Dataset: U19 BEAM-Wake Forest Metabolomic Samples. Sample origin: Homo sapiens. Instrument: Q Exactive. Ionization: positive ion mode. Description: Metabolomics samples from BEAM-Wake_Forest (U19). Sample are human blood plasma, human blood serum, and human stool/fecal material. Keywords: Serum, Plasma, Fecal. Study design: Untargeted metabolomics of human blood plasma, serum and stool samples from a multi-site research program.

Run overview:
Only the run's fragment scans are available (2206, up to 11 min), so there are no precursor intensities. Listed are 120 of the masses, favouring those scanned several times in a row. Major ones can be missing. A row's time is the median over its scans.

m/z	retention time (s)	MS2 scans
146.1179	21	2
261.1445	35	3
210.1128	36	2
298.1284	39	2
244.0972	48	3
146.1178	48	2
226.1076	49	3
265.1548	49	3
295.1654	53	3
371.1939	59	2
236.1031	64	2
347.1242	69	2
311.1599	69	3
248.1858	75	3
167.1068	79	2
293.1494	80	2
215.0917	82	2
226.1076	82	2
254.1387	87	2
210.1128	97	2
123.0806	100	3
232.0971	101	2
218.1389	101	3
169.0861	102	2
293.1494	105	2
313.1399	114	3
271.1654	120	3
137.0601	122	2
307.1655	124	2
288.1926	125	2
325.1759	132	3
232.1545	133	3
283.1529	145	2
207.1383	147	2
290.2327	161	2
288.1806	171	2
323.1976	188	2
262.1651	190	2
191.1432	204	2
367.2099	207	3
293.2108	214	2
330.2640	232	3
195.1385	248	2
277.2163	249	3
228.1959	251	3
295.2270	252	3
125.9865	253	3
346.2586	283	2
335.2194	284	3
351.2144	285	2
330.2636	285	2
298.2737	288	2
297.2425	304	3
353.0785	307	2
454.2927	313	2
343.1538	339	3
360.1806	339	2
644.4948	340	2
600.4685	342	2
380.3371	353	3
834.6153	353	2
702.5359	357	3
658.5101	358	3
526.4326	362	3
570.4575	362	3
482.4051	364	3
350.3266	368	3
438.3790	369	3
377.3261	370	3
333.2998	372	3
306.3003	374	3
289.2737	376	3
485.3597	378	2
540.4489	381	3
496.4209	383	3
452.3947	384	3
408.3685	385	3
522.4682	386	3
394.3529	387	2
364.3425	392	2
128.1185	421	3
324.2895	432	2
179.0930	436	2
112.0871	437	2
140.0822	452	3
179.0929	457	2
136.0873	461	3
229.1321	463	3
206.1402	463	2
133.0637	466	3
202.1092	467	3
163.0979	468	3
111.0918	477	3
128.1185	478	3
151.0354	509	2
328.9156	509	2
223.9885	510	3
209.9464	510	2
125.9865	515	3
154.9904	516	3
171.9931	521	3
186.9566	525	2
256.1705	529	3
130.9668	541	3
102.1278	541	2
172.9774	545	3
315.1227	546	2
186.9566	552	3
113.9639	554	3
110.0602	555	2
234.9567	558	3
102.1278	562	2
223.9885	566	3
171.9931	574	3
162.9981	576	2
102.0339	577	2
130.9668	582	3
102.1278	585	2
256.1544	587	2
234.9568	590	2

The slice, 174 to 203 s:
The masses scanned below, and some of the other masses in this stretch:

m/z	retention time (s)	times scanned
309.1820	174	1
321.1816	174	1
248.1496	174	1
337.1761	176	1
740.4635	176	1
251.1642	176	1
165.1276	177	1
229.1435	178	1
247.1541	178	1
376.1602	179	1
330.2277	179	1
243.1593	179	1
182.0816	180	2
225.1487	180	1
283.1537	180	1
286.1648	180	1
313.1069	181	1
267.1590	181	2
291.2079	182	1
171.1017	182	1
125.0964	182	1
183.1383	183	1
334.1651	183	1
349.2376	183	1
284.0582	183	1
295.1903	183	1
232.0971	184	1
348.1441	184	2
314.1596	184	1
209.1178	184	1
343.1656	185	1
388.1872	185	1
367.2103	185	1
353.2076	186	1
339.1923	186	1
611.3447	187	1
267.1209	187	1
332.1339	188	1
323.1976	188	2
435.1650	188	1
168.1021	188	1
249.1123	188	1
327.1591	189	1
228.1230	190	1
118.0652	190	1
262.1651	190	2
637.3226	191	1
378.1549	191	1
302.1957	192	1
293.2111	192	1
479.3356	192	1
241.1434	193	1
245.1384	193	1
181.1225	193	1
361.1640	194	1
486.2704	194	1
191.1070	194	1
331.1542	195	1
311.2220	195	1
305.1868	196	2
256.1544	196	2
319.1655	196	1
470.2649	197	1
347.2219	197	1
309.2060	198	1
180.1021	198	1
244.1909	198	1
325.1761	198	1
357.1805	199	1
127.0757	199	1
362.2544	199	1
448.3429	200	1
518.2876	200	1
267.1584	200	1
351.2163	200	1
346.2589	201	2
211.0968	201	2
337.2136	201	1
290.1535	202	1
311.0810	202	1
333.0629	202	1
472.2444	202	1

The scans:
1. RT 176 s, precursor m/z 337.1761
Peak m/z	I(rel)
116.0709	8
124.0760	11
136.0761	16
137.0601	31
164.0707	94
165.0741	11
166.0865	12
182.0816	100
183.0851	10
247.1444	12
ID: Likely formula C17H24N2O5 ([M+H]+, ion C17H25N2O5+).

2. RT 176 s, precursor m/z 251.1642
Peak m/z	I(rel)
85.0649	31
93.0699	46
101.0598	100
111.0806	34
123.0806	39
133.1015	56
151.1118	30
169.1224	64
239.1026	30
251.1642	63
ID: Fragments: 169.1224 C10H17O2+, 133.1015 C10H13+, 101.0598 C5H9O2+, 93.0699 C7H9+. The ion is C15H23O3+.

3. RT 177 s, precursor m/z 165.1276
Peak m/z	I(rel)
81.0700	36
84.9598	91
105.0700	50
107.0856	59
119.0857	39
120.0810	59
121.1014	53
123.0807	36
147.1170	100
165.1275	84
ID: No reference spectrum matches. No confident formula. Neutral losses: H2O to 147.1170, C3H6 to 123.0807, C2H6O to 119.0857. Low-mass fragments fit 147.1170 C11H15+, 121.1014 C9H13+, 120.0810 C8H10N+, 107.0856 C8H11+, 105.0700 C8H9+. Often a marker: 120.0810 (phenylalanine immonium); isomers are possible.

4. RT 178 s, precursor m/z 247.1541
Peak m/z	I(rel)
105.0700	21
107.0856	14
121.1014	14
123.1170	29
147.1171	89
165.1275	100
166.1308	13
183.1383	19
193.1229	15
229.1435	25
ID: Fragment formulas: 165.1275 C11H17O+, 147.1171 C11H15+, 123.1170 C9H15+. Likely formula C12H22O5 ([M+H]+, ion C12H23O5+).

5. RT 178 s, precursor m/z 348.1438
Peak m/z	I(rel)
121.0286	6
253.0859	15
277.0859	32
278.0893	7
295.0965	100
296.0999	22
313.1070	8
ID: Fragment formulas: 313.1070 C18H17O5+, 295.0965 C18H15O4+, 277.0859 C18H13O3+, 253.0859 C16H13O3+, 121.0286 C7H5O2+. Likely formula C18H18O6 ([M+NH4]+, ion C18H22NO6+).
Chance of each structure for C18H18O6 [M+NH4]+:
O=C(O)CCc1ccc(Oc2cc(CCC(=O)O)ccc2O)cc1 (0.09)
O=C(O)CCc1ccc(O)c(-c2cc(CCC(=O)O)ccc2O)c1 (0.08)
O=C(O)CC(c1cccc(O)c1)C(CC(=O)O)c1cccc(O)c1 (in silico) (0.03)
none of these (0.80)

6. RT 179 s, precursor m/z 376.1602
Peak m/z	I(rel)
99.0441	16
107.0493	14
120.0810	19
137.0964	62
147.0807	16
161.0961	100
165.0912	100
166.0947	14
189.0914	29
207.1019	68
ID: The ion is C16H26NO9+.

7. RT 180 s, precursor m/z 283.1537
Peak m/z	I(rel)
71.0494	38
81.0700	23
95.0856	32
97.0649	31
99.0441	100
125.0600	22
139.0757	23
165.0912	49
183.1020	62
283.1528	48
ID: Peaks explained: 183.1020 C10H15O3+, 165.0912 C10H13O2+, 99.0441 C5H7O2+, 97.0649 C6H9O+, 95.0856 C7H11+, 71.0494 C4H7O+. The ion is C15H23O5+.

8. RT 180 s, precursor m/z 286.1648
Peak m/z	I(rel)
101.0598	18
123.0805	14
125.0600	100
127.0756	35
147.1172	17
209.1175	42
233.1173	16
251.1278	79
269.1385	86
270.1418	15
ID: Fragment formulas: 269.1385 C14H21O5+, 251.1278 C14H19O4+, 209.1175 C12H17O3+, 127.0756 C7H11O2+, 125.0600 C7H9O2+, 101.0598 C5H9O2+. The ion is C14H24NO5+.

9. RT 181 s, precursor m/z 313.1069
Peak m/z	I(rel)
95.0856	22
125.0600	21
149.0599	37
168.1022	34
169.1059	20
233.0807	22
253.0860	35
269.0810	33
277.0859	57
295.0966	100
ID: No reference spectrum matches. Ranked ion formulas (unconfirmed): C10H21N2O7S+, score 0.09. Neutral losses: H2O to 295.0966, 2 H2O to 277.0859, C2H4O2 to 253.0860. Low-mass fragments fit 125.0600 C7H9O2+, 95.0856 C7H11+.

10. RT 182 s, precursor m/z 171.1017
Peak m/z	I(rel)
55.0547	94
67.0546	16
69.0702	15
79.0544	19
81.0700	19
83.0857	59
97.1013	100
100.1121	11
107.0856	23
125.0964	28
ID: Assigned product ions: 125.0964 C8H13O+, 97.1013 C7H13+, 83.0857 C6H11+, 55.0547 C4H7+. The ion is C9H15O3+.

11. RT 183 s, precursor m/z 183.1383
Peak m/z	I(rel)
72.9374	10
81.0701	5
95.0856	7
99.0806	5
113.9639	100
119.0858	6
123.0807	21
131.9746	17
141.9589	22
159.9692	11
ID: The ion is C11H19O2+. This scan alone may not settle the call. Some main peaks are unassigned, so the spectrum may be mixed.

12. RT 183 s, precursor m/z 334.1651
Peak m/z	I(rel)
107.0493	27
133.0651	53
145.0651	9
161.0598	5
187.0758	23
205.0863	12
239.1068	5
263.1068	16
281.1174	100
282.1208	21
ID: Fragment formulas: 281.1174 C18H17O3+, 187.0758 C12H11O2+, 133.0651 C9H9O+, 107.0493 C7H7O+. Likely formula C18H20O5 ([M+NH4]+, ion C18H24NO5+).

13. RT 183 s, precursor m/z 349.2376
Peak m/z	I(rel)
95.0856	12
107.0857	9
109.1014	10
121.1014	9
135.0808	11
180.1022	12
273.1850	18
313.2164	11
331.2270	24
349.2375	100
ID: Assigned product ions: 331.2270 C21H31O3+, 273.1850 C18H25O2+. Likely formula C21H32O4 ([M+H]+, ion C21H33O4+).
Chance of each structure for C21H32O4 [M+H]+:
Alfadolone, CC12CC(=O)C3C(CCC4CC(O)CCC43C)C1CCC2C(=O)CO (0.44)
CC(O)C1CCC2C3=CC(=O)C4CC(O)C(O)CC4(C)C3CCC21C (0.16)
CC(=O)C1(O)CCC2C3CCC4CC(O)CCC4(C)C3C(=O)CC21C (0.06)
none of these (0.34)

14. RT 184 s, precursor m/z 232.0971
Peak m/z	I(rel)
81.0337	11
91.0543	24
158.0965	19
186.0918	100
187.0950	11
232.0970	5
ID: Likely formula C13H13NO3 ([M+H]+, ion C13H14NO3+).

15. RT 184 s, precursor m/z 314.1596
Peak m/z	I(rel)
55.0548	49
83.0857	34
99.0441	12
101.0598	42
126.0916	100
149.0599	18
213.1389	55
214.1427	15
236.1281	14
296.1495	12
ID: Likely formula C15H23NO6 ([M+H]+, ion C15H24NO6+).

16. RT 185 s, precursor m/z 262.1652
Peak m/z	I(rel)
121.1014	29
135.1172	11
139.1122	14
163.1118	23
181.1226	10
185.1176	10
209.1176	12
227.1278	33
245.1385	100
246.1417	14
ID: Fragments: 245.1385 C12H21O5+, 227.1278 C12H19O4+. The ion is C12H24NO5+.

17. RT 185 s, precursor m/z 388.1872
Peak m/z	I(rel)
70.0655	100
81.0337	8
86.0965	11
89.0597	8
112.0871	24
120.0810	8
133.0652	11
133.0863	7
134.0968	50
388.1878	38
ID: Assigned ions: 134.0968 C9H12N+, 133.0652 C9H9O+, 120.0810 C8H10N+, 112.0871 C5H10N3+, 86.0965 C5H12N+, 70.0655 C4H8N+. Ion formula probably C20H26N3O5+.

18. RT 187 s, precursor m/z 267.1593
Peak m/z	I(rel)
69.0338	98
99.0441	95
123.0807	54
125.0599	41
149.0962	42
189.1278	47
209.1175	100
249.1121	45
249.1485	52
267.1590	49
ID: The ion is C15H23O4+.

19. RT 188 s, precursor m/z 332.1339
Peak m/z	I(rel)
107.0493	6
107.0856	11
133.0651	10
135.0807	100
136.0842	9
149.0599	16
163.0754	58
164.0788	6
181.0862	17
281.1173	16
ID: Fragments: 163.0754 C10H11O2+, 135.0807 C9H11O+. The ion is C14H22NO8+.

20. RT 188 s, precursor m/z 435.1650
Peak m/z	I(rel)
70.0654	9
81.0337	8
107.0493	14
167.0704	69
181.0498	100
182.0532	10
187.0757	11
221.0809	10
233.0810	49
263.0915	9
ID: Likely formula C22H26O9 ([M+H]+, ion C22H27O9+).
Chance of each structure for C22H26O9 [M+H]+:
Ciwujiatone, COc1cc(C(=O)C2COC(c3cc(OC)c(O)c(OC)c3)C2CO)cc(OC)c1O (0.45)
COc1cc(C2OCC3C2COC3(O)c2cc(OC)c(O)c(OC)c2)cc(OC)c1O (in silico) (0.03)
none of these (0.52)

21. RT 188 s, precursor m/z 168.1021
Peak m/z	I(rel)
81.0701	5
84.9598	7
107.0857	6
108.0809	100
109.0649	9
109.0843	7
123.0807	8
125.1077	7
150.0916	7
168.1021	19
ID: Assigned product ions: 150.0916 C9H12NO+, 123.0807 C8H11O+, 109.0649 C7H9O+, 108.0809 C7H10N+, 107.0857 C8H11+, 81.0701 C6H9+. The ion is C9H14NO2+.

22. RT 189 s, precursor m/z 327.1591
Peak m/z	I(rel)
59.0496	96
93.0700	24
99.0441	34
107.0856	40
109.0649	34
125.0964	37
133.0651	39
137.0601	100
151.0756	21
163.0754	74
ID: Assigned product ions: 163.0754 C10H11O2+, 137.0601 C8H9O2+, 59.0496 C3H7O+. Ion formula probably C20H23O4+.

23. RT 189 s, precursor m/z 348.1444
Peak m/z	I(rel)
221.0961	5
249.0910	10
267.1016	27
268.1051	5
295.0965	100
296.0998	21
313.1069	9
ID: Fragments: 313.1069 C18H17O5+, 295.0965 C18H15O4+, 267.1016 C17H15O3+, 249.0910 C17H13O2+. The ion is C18H22NO6+.

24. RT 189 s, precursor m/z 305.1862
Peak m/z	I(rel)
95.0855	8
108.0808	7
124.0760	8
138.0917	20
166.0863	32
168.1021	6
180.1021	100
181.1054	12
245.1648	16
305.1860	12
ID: Assigned product ions: 180.1021 C10H14NO2+, 166.0863 C9H12NO2+. The ion is C17H25N2O3+.

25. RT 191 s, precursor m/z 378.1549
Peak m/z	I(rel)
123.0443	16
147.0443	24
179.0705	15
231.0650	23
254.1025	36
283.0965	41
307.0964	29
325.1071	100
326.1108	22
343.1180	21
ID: Peaks explained: 325.1071 C19H17O5+, 283.0965 C17H15O4+, 254.1025 C12H16NO5+. The ion is C19H24NO7+.

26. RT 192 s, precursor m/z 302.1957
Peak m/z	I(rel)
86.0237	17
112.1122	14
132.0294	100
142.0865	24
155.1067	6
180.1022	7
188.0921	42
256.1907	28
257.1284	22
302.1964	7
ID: Peaks explained: 188.0921 C8H14NO4+, 132.0294 C4H6NO4+. Likely formula C15H27NO5 ([M+H]+, ion C15H28NO5+).

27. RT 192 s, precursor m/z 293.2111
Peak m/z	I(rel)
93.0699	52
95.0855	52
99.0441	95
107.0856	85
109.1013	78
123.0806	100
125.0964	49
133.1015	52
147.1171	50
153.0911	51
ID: Assigned ions: 123.0806 C8H11O+, 109.1013 C8H13+, 107.0856 C8H11+, 99.0441 C5H7O2+. The ion is C18H29O3+.

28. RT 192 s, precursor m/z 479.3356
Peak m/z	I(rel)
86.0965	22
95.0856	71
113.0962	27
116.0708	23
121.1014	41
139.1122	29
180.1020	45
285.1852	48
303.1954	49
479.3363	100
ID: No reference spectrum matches. No confident formula. Low-mass fragments fit 139.1122 C9H15O+, 121.1014 C9H13+, 116.0708 C5H10NO2+, 113.0962 C7H13O+, 95.0856 C7H11+.

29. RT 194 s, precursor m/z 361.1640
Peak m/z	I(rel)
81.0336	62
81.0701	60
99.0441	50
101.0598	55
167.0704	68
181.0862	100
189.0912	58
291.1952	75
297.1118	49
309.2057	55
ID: Peaks explained: 181.0862 C10H13O3+, 167.0704 C9H11O3+, 81.0336 C5H5O+. The ion is C20H25O6+.

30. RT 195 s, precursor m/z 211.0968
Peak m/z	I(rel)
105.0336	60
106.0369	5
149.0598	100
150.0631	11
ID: Assigned ions: 149.0598 C9H9O2+, 105.0336 C7H5O+. Likely formula C11H14O4 ([M+H]+, ion C11H15O4+).
Chance of each structure for C11H14O4 [M+H]+:
2-(2-Hydroxyethoxy)ethyl benzoate, O=C(OCCOCCO)c1ccccc1 (0.60)
none of these (0.40)

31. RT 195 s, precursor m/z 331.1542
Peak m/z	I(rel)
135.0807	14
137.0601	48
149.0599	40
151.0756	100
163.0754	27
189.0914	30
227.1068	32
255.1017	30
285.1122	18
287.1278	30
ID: Fragment formulas: 287.1278 C17H19O4+, 255.1017 C16H15O3+, 227.1068 C15H15O2+, 151.0756 C9H11O2+, 149.0599 C9H9O2+, 137.0601 C8H9O2+. The ion is C19H23O5+.

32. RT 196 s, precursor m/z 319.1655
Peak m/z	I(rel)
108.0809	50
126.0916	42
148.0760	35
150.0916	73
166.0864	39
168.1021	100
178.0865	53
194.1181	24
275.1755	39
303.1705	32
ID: Fragments: 178.0865 C10H12NO2+, 168.1021 C9H14NO2+, 150.0916 C9H12NO+, 108.0809 C7H10N+. Ion formula probably C17H23N2O4+.

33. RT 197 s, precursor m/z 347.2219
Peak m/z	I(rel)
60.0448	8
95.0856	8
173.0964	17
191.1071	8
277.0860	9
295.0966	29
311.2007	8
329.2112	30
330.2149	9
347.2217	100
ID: Fragments: 329.2112 C21H29O3+, 311.2007 C21H27O2+, 191.1071 C12H15O2+, 173.0964 C12H13O+, 95.0856 C7H11+. Likely formula C21H30O4 ([M+H]+, ion C21H31O4+).
Chance of each structure for C21H30O4 [M+H]+:
CC(=O)C1CCC2C3=CC(=O)C4CC(O)C(O)CC4(C)C3CCC12C (0.36)
CC(=O)C1CCC2C3CC(O)C4=CC(=O)CCC4(C)C3(O)CCC12C (0.13)
CC(=O)C1CCC2C3CC(O)C4=CC(=O)CC(O)C4(C)C3CCC12C (0.06)
21-hydroxy-5beta-pregnane-3,11,20-trione, CC12CC(=O)C3C(CCC4CC(=O)CCC43C)C1CCC2C(=O)CO (0.03)
none of these (0.42)

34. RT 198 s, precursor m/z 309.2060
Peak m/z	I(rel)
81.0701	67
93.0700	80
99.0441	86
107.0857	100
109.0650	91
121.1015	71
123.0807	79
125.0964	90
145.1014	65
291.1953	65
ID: The ion is C18H29O4+.

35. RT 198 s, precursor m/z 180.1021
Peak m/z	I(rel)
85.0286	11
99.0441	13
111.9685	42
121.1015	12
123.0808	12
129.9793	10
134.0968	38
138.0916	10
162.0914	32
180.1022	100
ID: Likely formula C10H13NO2 ([M+H]+, ion C10H14NO2+).

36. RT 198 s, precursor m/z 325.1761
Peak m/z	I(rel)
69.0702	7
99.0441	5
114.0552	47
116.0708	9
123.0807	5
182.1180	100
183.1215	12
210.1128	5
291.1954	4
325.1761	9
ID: Ion formula probably C16H25N2O5+. Another ion of the same compound would help confirm this.

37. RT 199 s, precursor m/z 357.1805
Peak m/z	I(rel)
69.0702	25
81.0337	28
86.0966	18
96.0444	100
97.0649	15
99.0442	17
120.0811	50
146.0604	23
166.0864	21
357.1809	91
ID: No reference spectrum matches. Ranked ion formulas (unconfirmed): C20H25N2O4+, score 0.52. If right, neutral C20H24N2O4, [M+H]+. If C20H25N2O4+: assigned ions: 120.0811 C8H10N+, 96.0444 C5H6NO+, 81.0337 C5H5O+.

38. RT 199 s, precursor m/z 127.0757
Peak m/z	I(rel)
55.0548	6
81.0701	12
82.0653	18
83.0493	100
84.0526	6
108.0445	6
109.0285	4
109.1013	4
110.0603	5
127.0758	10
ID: Fragments: 83.0493 C5H7O+, 81.0701 C6H9+. The ion is C7H11O2+.

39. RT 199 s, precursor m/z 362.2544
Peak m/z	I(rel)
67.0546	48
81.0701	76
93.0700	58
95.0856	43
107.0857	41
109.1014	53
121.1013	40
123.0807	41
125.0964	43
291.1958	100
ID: Assigned product ions: 291.1958 C18H27O3+, 109.1014 C8H13+, 93.0700 C7H9+, 81.0701 C6H9+. The ion is C18H36NO6+.

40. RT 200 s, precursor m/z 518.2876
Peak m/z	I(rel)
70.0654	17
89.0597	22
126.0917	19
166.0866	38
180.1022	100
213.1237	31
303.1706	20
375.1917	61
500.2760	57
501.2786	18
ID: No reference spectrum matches. Ranked ion formulas (unconfirmed): C27H40N3O7+, score 0.15. Low-mass fragments fit 166.0866 C9H12NO2+, 126.0917 C7H12NO+, 89.0597 C4H9O2+, 70.0654 C4H8N+. Often a marker: 89.0597 (polyethylene glycol unit), 70.0654 (proline immonium); isomers are possible.

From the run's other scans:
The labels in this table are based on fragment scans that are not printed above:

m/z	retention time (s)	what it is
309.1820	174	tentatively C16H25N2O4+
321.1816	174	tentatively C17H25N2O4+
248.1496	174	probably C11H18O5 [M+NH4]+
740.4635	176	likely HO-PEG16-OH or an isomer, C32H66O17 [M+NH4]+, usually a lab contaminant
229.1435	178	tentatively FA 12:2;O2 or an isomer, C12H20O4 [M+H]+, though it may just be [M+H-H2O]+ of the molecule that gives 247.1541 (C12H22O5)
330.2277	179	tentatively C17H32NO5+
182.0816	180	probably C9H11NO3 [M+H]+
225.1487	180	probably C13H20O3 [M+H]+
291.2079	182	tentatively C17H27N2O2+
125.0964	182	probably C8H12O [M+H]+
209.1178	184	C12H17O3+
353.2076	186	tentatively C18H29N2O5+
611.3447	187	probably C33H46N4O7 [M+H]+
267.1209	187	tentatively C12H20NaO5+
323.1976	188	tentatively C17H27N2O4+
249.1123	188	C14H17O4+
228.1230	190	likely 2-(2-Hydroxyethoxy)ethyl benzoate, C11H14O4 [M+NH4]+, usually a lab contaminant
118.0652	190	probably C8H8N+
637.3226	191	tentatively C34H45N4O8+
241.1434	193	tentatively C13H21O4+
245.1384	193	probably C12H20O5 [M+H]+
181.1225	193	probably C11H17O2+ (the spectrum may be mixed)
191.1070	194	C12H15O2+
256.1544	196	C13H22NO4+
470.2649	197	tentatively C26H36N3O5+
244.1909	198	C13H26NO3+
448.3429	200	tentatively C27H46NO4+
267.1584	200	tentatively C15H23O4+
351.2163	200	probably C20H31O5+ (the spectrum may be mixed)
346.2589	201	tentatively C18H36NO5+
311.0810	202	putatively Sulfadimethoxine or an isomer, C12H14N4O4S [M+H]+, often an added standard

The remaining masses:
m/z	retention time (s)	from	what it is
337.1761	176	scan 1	probably C17H24N2O5 [M+H]+
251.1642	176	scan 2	C15H23O3+
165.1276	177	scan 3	unassigned
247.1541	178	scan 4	probably C12H22O5 [M+H]+
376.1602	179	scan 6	C16H26NO9+
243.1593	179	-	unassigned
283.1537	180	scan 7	C15H23O5+
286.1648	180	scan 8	C14H24NO5+
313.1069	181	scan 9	unassigned
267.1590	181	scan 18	C15H23O4+
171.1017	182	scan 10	C9H15O3+
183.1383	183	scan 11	probably C11H19O2+ (the spectrum may be mixed)
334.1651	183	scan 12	probably C18H20O5 [M+NH4]+
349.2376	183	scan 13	probably C21H32O4 [M+H]+
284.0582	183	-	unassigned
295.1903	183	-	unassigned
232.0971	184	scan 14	probably C13H13NO3 [M+H]+
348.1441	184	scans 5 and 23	probably C18H18O6 [M+NH4]+
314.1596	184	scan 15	probably C15H23NO6 [M+H]+
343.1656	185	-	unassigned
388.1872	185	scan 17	tentatively C20H26N3O5+
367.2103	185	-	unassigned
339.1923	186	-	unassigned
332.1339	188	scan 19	C14H22NO8+
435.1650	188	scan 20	probably C22H26O9 [M+H]+
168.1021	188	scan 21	C9H14NO2+
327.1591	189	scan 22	tentatively C20H23O4+
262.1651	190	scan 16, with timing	probably [M+NH4]+ of the molecule that gives 245.1384 (C12H20O5)
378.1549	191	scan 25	C19H24NO7+
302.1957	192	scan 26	probably C15H27NO5 [M+H]+
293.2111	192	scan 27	C18H29O3+
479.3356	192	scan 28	unassigned
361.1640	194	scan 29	C20H25O6+
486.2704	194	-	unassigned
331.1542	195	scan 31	C19H23O5+
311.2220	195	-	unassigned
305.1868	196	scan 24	C17H25N2O3+
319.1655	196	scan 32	tentatively C17H23N2O4+
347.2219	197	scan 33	probably C21H30O4 [M+H]+
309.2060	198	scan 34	C18H29O4+
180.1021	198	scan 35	probably C10H13NO2 [M+H]+
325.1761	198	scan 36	tentatively C16H25N2O5+
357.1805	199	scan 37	unassigned
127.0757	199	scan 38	C7H11O2+
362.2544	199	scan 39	C18H36NO6+
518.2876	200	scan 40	unassigned
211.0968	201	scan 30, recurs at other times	probably C11H14O4 [M+H]+ (perhaps background, or a peak's tail)
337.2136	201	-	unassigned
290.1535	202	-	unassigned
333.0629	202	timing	probably [M+Na]+ of the molecule that gives 311.0810 (putatively Sulfadimethoxine or an isomer), often an added standard
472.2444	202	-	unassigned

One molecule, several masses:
- At 193 s, 2 masses probably come from one molecule, C12H20O5: 245.1384 [M+H]+ and 262.1651 [M+NH4]+.
- At 202 s, 2 masses probably come from one molecule, putatively Sulfadimethoxine or an isomer (C12H14N4O4S), often an added standard: 311.0810 [M+H]+ and 333.0629 [M+Na]+.